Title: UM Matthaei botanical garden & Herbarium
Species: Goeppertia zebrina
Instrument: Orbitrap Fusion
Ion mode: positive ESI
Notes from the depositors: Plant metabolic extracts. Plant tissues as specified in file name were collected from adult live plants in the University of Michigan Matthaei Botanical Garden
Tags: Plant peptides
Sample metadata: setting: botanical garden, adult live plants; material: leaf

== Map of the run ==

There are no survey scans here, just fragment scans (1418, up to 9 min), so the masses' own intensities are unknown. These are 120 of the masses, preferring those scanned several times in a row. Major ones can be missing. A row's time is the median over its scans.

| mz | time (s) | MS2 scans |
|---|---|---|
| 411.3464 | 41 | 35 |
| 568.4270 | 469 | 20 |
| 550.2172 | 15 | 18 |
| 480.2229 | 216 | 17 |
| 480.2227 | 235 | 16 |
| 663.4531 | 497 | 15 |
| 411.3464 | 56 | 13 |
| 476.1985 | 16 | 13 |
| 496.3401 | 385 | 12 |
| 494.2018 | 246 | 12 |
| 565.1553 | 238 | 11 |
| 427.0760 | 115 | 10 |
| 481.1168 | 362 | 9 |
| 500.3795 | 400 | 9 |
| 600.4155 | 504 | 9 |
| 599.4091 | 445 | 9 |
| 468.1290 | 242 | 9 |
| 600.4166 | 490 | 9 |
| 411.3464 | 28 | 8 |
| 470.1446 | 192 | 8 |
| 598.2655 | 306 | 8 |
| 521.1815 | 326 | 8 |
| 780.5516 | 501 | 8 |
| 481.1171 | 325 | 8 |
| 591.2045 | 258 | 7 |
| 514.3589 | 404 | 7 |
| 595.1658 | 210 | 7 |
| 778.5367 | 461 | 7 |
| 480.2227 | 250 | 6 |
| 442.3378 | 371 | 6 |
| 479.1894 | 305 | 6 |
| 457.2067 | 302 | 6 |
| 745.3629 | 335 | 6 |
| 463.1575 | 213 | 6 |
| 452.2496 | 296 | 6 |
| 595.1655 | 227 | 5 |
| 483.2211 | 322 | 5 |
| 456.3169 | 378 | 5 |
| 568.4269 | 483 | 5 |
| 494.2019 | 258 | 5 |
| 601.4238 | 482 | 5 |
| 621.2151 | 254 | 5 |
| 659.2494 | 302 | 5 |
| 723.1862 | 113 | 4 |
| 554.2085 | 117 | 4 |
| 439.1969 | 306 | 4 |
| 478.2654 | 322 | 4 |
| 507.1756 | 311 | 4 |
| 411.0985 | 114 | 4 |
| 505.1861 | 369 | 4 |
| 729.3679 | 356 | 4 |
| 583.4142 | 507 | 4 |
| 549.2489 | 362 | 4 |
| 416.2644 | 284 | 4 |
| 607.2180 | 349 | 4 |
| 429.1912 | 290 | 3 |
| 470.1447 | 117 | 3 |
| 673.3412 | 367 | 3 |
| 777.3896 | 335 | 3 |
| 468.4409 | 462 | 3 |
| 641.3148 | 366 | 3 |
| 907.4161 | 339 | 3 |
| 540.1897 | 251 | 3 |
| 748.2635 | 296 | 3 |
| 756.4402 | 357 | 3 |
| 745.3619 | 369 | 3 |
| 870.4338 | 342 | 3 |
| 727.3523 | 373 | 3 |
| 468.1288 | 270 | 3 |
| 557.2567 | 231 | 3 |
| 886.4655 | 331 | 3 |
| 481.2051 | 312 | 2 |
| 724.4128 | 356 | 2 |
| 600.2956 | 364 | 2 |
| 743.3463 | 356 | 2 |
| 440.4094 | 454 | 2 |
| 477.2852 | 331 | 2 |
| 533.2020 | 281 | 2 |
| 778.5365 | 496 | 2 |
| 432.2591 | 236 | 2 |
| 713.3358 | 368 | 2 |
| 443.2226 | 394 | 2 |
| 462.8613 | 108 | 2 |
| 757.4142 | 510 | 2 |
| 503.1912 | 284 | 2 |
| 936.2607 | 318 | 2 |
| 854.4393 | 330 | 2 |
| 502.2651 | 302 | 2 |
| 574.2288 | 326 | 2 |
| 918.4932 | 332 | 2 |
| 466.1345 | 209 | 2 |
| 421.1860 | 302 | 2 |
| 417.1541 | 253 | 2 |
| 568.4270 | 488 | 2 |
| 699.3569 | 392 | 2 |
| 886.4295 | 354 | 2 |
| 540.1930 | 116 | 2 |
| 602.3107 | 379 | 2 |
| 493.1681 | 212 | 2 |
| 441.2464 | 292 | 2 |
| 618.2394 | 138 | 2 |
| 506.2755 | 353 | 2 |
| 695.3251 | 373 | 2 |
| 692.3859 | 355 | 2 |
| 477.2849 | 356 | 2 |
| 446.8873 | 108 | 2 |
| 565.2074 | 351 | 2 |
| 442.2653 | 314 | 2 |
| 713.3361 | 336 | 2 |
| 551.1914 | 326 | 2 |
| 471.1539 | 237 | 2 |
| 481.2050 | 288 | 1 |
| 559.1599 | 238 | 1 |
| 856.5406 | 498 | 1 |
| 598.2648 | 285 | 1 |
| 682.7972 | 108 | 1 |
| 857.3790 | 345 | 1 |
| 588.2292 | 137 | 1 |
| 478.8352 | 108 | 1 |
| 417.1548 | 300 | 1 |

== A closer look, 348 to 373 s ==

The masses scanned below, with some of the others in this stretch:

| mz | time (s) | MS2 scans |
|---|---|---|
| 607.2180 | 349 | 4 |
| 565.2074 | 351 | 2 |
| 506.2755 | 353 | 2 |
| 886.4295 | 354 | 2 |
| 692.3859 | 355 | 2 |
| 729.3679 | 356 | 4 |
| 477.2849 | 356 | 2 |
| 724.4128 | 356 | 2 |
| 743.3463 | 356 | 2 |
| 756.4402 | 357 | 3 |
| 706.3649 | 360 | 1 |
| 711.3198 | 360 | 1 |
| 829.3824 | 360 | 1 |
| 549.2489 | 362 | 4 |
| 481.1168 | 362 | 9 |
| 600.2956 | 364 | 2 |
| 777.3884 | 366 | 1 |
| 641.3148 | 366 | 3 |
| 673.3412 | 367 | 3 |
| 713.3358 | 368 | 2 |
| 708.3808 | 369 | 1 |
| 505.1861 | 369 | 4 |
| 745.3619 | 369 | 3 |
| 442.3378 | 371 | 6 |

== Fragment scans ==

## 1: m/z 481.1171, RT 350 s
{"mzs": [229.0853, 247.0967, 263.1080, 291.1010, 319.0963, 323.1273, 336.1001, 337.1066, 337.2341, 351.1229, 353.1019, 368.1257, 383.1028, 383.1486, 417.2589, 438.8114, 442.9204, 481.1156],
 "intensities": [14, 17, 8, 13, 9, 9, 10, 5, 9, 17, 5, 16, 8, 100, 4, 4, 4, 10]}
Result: Composition C22H25O10S+; not identified further. Estimated probability 0.96.
Peaks: 229.0853 C14H13O3+; 247.0967 C14H15O4+; 263.1080 C18H15O2+; 291.1010 C19H15O3+; 319.0963 C20H15O4+; 323.1273 C20H19O4+; 336.1001 C20H16O5+•; 337.1066 C20H17O5+; 351.1229 C21H19O5+; 353.1019 C20H17O6+; 368.1257 C21H20O6+•; 383.1486 C22H23O6+ (loss of H2O4S); 481.1156 C22H25O10S+ precursor

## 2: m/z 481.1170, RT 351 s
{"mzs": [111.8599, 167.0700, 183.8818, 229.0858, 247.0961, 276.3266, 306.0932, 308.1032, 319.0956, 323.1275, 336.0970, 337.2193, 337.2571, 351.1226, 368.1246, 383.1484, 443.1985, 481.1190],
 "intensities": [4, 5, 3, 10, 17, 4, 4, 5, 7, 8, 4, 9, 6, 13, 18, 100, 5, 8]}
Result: Composition C22H25O10S+; not identified further. Estimated probability 0.96.
Peaks: 167.0700 C9H11O3+; 229.0858 C14H13O3+; 247.0961 C14H15O4+; 319.0956 C20H15O4+; 323.1275 C20H19O4+; 351.1226 C21H19O5+; 368.1246 C21H20O6+•; 383.1484 C22H23O6+ (loss of H2O4S); 481.1190 C22H25O10S+ precursor

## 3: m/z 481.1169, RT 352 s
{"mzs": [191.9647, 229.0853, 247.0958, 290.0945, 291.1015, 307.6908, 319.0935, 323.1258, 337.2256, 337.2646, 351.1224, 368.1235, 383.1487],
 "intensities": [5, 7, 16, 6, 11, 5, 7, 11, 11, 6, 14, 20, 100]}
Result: Composition C22H25O10S+; not identified further. Estimated probability 0.96.
Peaks: 229.0853 C14H13O3+; 247.0958 C14H15O4+; 291.1015 C19H15O3+; 351.1224 C21H19O5+; 383.1487 C22H23O6+ (loss of H2O4S)

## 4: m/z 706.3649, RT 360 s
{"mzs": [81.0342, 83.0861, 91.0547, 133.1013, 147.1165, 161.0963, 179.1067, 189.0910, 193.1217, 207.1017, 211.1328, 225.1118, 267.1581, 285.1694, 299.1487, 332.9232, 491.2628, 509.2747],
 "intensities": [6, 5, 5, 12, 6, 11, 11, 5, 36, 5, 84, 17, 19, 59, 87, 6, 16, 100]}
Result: A weak lead: MGDG 24:5;O5, C33H52O15, [M+NH4]+. Estimated probability 0.65.
Peaks: 81.0342 C5H5O+; 83.0861 C6H11+; 91.0547 C7H7+; 133.1013 C10H13+; 147.1165 C11H15+; 161.0963 C11H13O+; 179.1067 C11H15O2+; 189.0910 C12H13O2+; 193.1217 C12H17O2+; 207.1017 C12H15O3+; 211.1328 C12H19O3+; 225.1118 C12H17O4+; 267.1581 C15H23O4+; 285.1694 C15H25O5+; 299.1487 C15H23O6+; 509.2747 C27H41O9+

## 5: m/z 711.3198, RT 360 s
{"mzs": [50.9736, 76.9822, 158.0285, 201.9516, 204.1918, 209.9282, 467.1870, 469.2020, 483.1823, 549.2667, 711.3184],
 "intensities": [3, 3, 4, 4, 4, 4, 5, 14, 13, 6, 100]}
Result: Elutes with scan 4, and together they fit one molecule, C33H52O15, as [M+NH4]+ there and [M+Na]+ here. So this ion is probably C33H52NaO15+.

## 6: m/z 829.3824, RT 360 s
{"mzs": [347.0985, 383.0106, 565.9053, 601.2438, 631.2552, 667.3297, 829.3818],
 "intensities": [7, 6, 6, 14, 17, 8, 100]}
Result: Ion C38H62NaO18+, likely [M+Na]+ of C38H62O18; structure open. Estimated probability 0.77.
Peaks: 347.0985 C14H19O10+; 383.0106 C11H11O15+; 631.2552 C27H44NaO15+; 667.3297 C32H52NaO13+; 829.3818 C38H62NaO18+ precursor

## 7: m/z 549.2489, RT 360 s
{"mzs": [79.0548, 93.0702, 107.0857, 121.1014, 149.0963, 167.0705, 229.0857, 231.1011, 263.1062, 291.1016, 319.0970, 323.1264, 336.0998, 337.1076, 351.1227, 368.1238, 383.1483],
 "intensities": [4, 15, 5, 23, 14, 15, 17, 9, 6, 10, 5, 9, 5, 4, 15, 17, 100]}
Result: Best ion formula, uncertain: C32H37O8+. Estimated probability 0.76.
Peaks: 93.0702 C7H9+; 107.0857 C8H11+; 121.1014 C9H13+; 149.0963 C10H13O+; 167.0705 C9H11O3+; 229.0857 C14H13O3+; 231.1011 C14H15O3+; 263.1062 C18H15O2+; 291.1016 C19H15O3+; 319.0970 C20H15O4+; 323.1264 C20H19O4+; 351.1227 C21H19O5+; 383.1483 C22H23O6+

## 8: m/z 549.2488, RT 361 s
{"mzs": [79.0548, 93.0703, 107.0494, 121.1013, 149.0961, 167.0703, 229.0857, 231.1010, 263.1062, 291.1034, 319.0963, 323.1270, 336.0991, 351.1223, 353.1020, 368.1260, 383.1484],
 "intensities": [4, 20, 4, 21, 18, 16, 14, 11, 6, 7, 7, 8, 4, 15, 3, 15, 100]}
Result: Best ion formula, uncertain: C32H37O8+. Estimated probability 0.76.
Peaks: 79.0548 C6H7+; 93.0703 C7H9+; 121.1013 C9H13+; 149.0961 C10H13O+; 167.0703 C9H11O3+; 229.0857 C14H13O3+; 231.1010 C14H15O3+; 263.1062 C18H15O2+; 319.0963 C20H15O4+; 323.1270 C20H19O4+; 351.1223 C21H19O5+; 368.1260 C21H20O6+•; 383.1484 C22H23O6+

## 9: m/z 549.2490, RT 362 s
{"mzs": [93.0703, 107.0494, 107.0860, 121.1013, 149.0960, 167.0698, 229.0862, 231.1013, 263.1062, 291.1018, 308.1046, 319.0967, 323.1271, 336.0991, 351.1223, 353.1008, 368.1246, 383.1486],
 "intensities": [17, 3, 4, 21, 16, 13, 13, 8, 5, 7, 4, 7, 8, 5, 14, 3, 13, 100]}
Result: Best ion formula, uncertain: C32H37O8+. Estimated probability 0.76.
Peaks: 93.0703 C7H9+; 121.1013 C9H13+; 149.0960 C10H13O+; 167.0698 C9H11O3+; 229.0862 C14H13O3+; 231.1013 C14H15O3+; 263.1062 C18H15O2+; 291.1018 C19H15O3+; 319.0967 C20H15O4+; 323.1271 C20H19O4+; 351.1223 C21H19O5+; 368.1246 C21H20O6+•; 383.1486 C22H23O6+

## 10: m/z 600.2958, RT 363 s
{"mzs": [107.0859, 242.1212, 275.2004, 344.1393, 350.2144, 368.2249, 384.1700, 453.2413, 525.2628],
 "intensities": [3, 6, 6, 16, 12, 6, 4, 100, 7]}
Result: Best ion formula, uncertain: C28H46N3O9S+. This ion alone may not settle the call. Estimated probability 0.77.
Peaks: 242.1212 C12H20NO2S+; 275.2004 C18H27O2+; 344.1393 C12H26NO8S+; 350.2144 C20H32NO2S+; 368.2249 C20H34NO3S+; 453.2413 C23H37N2O5S+; 525.2628 C26H41N2O7S+ (loss of C2H5NO2)

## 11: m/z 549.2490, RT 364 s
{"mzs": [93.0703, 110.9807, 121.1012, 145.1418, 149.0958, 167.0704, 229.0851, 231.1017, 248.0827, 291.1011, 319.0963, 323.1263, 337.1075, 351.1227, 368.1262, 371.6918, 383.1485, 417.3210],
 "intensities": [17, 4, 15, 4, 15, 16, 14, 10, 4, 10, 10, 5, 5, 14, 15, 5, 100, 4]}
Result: Best ion formula, uncertain: C32H37O8+. Estimated probability 0.76.
Peaks: 93.0703 C7H9+; 121.1012 C9H13+; 149.0958 C10H13O+; 167.0704 C9H11O3+; 229.0851 C14H13O3+; 231.1017 C14H15O3+; 291.1011 C19H15O3+; 319.0963 C20H15O4+; 337.1075 C20H17O5+; 351.1227 C21H19O5+; 368.1262 C21H20O6+•; 383.1485 C22H23O6+

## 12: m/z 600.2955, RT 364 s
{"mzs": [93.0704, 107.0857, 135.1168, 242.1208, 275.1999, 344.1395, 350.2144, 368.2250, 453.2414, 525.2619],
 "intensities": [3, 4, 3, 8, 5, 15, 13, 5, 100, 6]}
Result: Ion C28H46N3O9S+, likely [M+H]+ of C28H45N3O9S; structure open. This ion alone may not settle the call. Estimated probability 0.73.
Peaks: 242.1208 C12H20NO2S+; 275.1999 C18H27O2+; 344.1395 C12H26NO8S+; 350.2144 C20H32NO2S+; 368.2250 C20H34NO3S+; 453.2414 C23H37N2O5S+; 525.2619 C26H41N2O7S+ (loss of C2H5NO2)

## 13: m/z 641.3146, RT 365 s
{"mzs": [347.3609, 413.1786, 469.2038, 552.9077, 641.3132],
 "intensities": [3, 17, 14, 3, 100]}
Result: Ion C30H50NaO13+, likely [M+Na]+ of C30H50O13; structure open. This scan alone may not settle the call. Estimated probability 0.80.
Peaks: 413.1786 C18H30NaO9+; 469.2038 C21H34NaO10+; 641.3132 C30H50NaO13+ precursor

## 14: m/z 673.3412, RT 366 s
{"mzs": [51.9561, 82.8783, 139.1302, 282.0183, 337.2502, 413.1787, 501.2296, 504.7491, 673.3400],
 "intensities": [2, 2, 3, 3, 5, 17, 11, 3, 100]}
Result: Tentative formulas, best first: C31H54NaO14+, score 0.36.

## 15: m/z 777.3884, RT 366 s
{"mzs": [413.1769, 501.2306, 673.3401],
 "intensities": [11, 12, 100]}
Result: Best ion formula, uncertain: C35H62NaO17+. Estimated probability 0.59.
Peaks: 501.2306 C22H38NaO11+

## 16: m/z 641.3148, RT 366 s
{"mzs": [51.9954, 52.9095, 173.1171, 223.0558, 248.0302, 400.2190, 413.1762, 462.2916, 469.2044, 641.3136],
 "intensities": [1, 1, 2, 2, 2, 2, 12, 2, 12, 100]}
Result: Best ion formula, uncertain: C30H50NaO13+. This scan alone may not settle the call.

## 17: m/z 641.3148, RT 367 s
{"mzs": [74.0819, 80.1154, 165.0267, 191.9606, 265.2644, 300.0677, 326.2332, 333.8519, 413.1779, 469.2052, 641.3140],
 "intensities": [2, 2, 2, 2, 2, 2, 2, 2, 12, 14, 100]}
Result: Ion C30H50NaO13+, likely [M+Na]+ of C30H50O13; structure open. This scan alone may not settle the call. Estimated probability 0.74.
Peaks: 413.1779 C18H30NaO9+; 641.3140 C30H50NaO13+ precursor

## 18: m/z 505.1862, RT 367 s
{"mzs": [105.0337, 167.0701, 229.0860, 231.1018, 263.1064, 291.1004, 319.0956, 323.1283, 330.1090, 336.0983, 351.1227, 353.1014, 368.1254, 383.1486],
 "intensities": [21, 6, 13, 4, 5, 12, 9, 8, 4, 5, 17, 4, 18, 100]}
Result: Best ion formula, uncertain: C29H29O8+. Estimated probability 0.82.
Peaks: 105.0337 C7H5O+; 167.0701 C9H11O3+; 229.0860 C14H13O3+; 263.1064 C18H15O2+; 291.1004 C19H15O3+; 319.0956 C20H15O4+; 323.1283 C20H19O4+; 351.1227 C21H19O5+; 353.1014 C20H17O6+; 368.1254 C21H20O6+•; 383.1486 C22H23O6+

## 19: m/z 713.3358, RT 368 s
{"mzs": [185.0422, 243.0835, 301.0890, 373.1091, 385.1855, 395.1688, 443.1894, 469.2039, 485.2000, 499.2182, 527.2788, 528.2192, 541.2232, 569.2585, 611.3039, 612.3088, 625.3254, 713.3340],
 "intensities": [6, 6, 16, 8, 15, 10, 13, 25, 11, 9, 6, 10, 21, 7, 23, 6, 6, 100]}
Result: Ion C33H54NaO15+, likely [M+Na]+ of C33H54O15; structure open. This ion alone may not settle the call. Estimated probability 0.82.
Peaks: 185.0422 C6H10NaO5+; 243.0835 C9H16NaO6+; 301.0890 C11H18NaO8+; 469.2039 C21H34NaO10+; 499.2182 C24H35O11+; 625.3254 C32H49O12+; 713.3340 C33H54NaO15+ precursor

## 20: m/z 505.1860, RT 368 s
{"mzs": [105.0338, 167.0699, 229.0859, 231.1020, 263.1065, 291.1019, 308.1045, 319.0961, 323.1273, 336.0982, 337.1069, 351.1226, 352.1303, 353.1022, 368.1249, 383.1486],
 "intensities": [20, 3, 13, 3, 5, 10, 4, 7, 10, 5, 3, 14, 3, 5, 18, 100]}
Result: Best ion formula, uncertain: C29H29O8+. Estimated probability 0.82.
Peaks: 105.0338 C7H5O+; 229.0859 C14H13O3+; 263.1065 C18H15O2+; 291.1019 C19H15O3+; 319.0961 C20H15O4+; 323.1273 C20H19O4+; 351.1226 C21H19O5+; 353.1022 C20H17O6+; 368.1249 C21H20O6+•; 383.1486 C22H23O6+

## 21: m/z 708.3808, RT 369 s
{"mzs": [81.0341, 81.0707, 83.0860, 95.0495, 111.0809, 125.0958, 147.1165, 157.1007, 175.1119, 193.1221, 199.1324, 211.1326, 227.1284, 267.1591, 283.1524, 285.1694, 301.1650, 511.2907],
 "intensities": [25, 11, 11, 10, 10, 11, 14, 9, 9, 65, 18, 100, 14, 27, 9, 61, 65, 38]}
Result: Elutes with scan 19, and together they fit one molecule, C33H54O15, as [M+Na]+ there and [M+NH4]+ here. That would make the ion C33H58NO15+.
Peaks: 81.0341 C5H5O+; 81.0707 C6H9+; 83.0860 C6H11+; 95.0495 C6H7O+; 111.0809 C7H11O+; 125.0958 C8H13O+; 147.1165 C11H15+; 157.1007 C12H13+; 175.1119 C12H15O+; 193.1221 C12H17O2+; 199.1324 C11H19O3+; 211.1326 C12H19O3+; 227.1284 C12H19O4+; 267.1591 C15H23O4+; 285.1694 C15H25O5+; 301.1650 C15H25O6+; 511.2907 C27H43O9+

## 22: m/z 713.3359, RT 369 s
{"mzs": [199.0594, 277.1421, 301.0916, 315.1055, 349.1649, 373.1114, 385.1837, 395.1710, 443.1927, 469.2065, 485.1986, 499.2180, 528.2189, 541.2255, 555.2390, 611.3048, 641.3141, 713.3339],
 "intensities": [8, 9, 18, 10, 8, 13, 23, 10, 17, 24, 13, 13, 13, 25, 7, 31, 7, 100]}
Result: Ion C33H54NaO15+, likely [M+Na]+ of C33H54O15; structure open. This ion alone may not settle the call. Estimated probability 0.82.
Peaks: 199.0594 C9H11O5+; 277.1421 C14H22NaO4+; 301.0916 C13H17O8+; 315.1055 C12H20NaO8+; 349.1649 C19H25O6+; 385.1837 C17H30NaO8+; 395.1710 C20H27O8+; 443.1927 C21H31O10+; 485.1986 C21H34NaO11+; 541.2255 C24H38NaO12+; 555.2390 C25H40NaO12+; 713.3339 C33H54NaO15+ precursor

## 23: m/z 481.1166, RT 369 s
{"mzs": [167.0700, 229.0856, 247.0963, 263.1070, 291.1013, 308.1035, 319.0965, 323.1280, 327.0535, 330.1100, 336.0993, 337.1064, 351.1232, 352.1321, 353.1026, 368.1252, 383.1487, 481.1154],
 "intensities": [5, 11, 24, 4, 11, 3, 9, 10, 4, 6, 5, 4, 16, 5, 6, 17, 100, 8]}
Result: Composition C22H25O10S+; not identified further. Estimated probability 0.96.
Peaks: 167.0700 C9H11O3+; 229.0856 C14H13O3+; 247.0963 C14H15O4+; 263.1070 C18H15O2+; 291.1013 C19H15O3+; 319.0965 C20H15O4+; 323.1280 C20H19O4+; 351.1232 C21H19O5+; 353.1026 C20H17O6+; 368.1252 C21H20O6+•; 383.1487 C22H23O6+ (loss of H2O4S); 481.1154 C22H25O10S+ precursor

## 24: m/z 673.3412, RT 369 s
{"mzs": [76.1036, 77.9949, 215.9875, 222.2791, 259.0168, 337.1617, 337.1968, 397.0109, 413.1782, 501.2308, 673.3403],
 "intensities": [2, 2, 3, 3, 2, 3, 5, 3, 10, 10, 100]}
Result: Tentative formulas, best first: C31H54NaO14+, score 0.42.

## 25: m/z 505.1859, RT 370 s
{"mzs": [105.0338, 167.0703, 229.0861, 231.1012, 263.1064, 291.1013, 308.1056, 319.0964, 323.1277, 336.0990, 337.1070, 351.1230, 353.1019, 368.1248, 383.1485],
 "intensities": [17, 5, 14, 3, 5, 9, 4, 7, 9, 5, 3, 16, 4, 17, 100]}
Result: Best ion formula, uncertain: C29H29O8+. Estimated probability 0.82.
Peaks: 105.0338 C7H5O+; 167.0703 C9H11O3+; 229.0861 C14H13O3+; 263.1064 C18H15O2+; 291.1013 C19H15O3+; 319.0964 C20H15O4+; 323.1277 C20H19O4+; 351.1230 C21H19O5+; 353.1019 C20H17O6+; 368.1248 C21H20O6+•; 383.1485 C22H23O6+

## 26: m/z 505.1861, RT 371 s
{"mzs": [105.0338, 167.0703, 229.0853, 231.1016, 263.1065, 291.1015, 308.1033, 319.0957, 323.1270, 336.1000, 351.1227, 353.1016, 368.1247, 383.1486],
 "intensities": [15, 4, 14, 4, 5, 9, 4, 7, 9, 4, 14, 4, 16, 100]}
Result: Best ion formula, uncertain: C29H29O8+. Estimated probability 0.82.
Peaks: 105.0338 C7H5O+; 167.0703 C9H11O3+; 229.0853 C14H13O3+; 263.1065 C18H15O2+; 291.1015 C19H15O3+; 319.0957 C20H15O4+; 323.1270 C20H19O4+; 351.1227 C21H19O5+; 368.1247 C21H20O6+•; 383.1486 C22H23O6+

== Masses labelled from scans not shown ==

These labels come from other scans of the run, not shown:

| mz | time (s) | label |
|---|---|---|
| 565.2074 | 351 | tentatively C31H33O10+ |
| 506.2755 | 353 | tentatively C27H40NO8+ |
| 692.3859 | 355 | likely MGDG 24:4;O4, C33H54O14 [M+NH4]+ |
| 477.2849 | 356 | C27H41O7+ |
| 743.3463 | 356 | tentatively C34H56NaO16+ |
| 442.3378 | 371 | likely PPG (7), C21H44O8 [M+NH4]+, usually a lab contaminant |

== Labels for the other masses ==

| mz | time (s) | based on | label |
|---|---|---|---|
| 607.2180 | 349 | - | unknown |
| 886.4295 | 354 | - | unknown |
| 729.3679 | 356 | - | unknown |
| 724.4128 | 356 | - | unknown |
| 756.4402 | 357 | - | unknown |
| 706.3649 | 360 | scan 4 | tentatively MGDG 24:5;O5, C33H52O15 [M+NH4]+ |
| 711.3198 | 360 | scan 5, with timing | probably [M+Na]+ of the molecule that gives 706.3649 (tentatively MGDG 24:5;O5) |
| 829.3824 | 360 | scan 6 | probably C38H62O18 [M+Na]+ |
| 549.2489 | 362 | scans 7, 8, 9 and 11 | tentatively C32H37O8+ |
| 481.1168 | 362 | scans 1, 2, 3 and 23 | C22H25O10S+ |
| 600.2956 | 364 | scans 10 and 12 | probably C28H45N3O9S [M+H]+ |
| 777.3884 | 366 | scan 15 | tentatively C35H62NaO17+ |
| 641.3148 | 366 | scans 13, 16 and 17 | probably C30H50O13 [M+Na]+ |
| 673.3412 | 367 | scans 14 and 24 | unknown |
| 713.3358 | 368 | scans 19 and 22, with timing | probably [M+Na]+ of the molecule that gives 708.3808 (C33H54O15) |
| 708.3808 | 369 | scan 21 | probably C33H54O15 [M+NH4]+ |
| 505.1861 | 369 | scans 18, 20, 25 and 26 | tentatively C29H29O8+ |
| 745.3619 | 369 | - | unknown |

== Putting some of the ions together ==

- At 360 s, 2 masses probably come from one molecule, tentatively MGDG 24:5;O5 (C33H52O15): 706.3649 [M+NH4]+ and 711.3198 [M+Na]+.
- At 369 s, 2 masses probably come from one molecule, C33H54O15: 708.3808 [M+NH4]+ and 713.3358 [M+Na]+.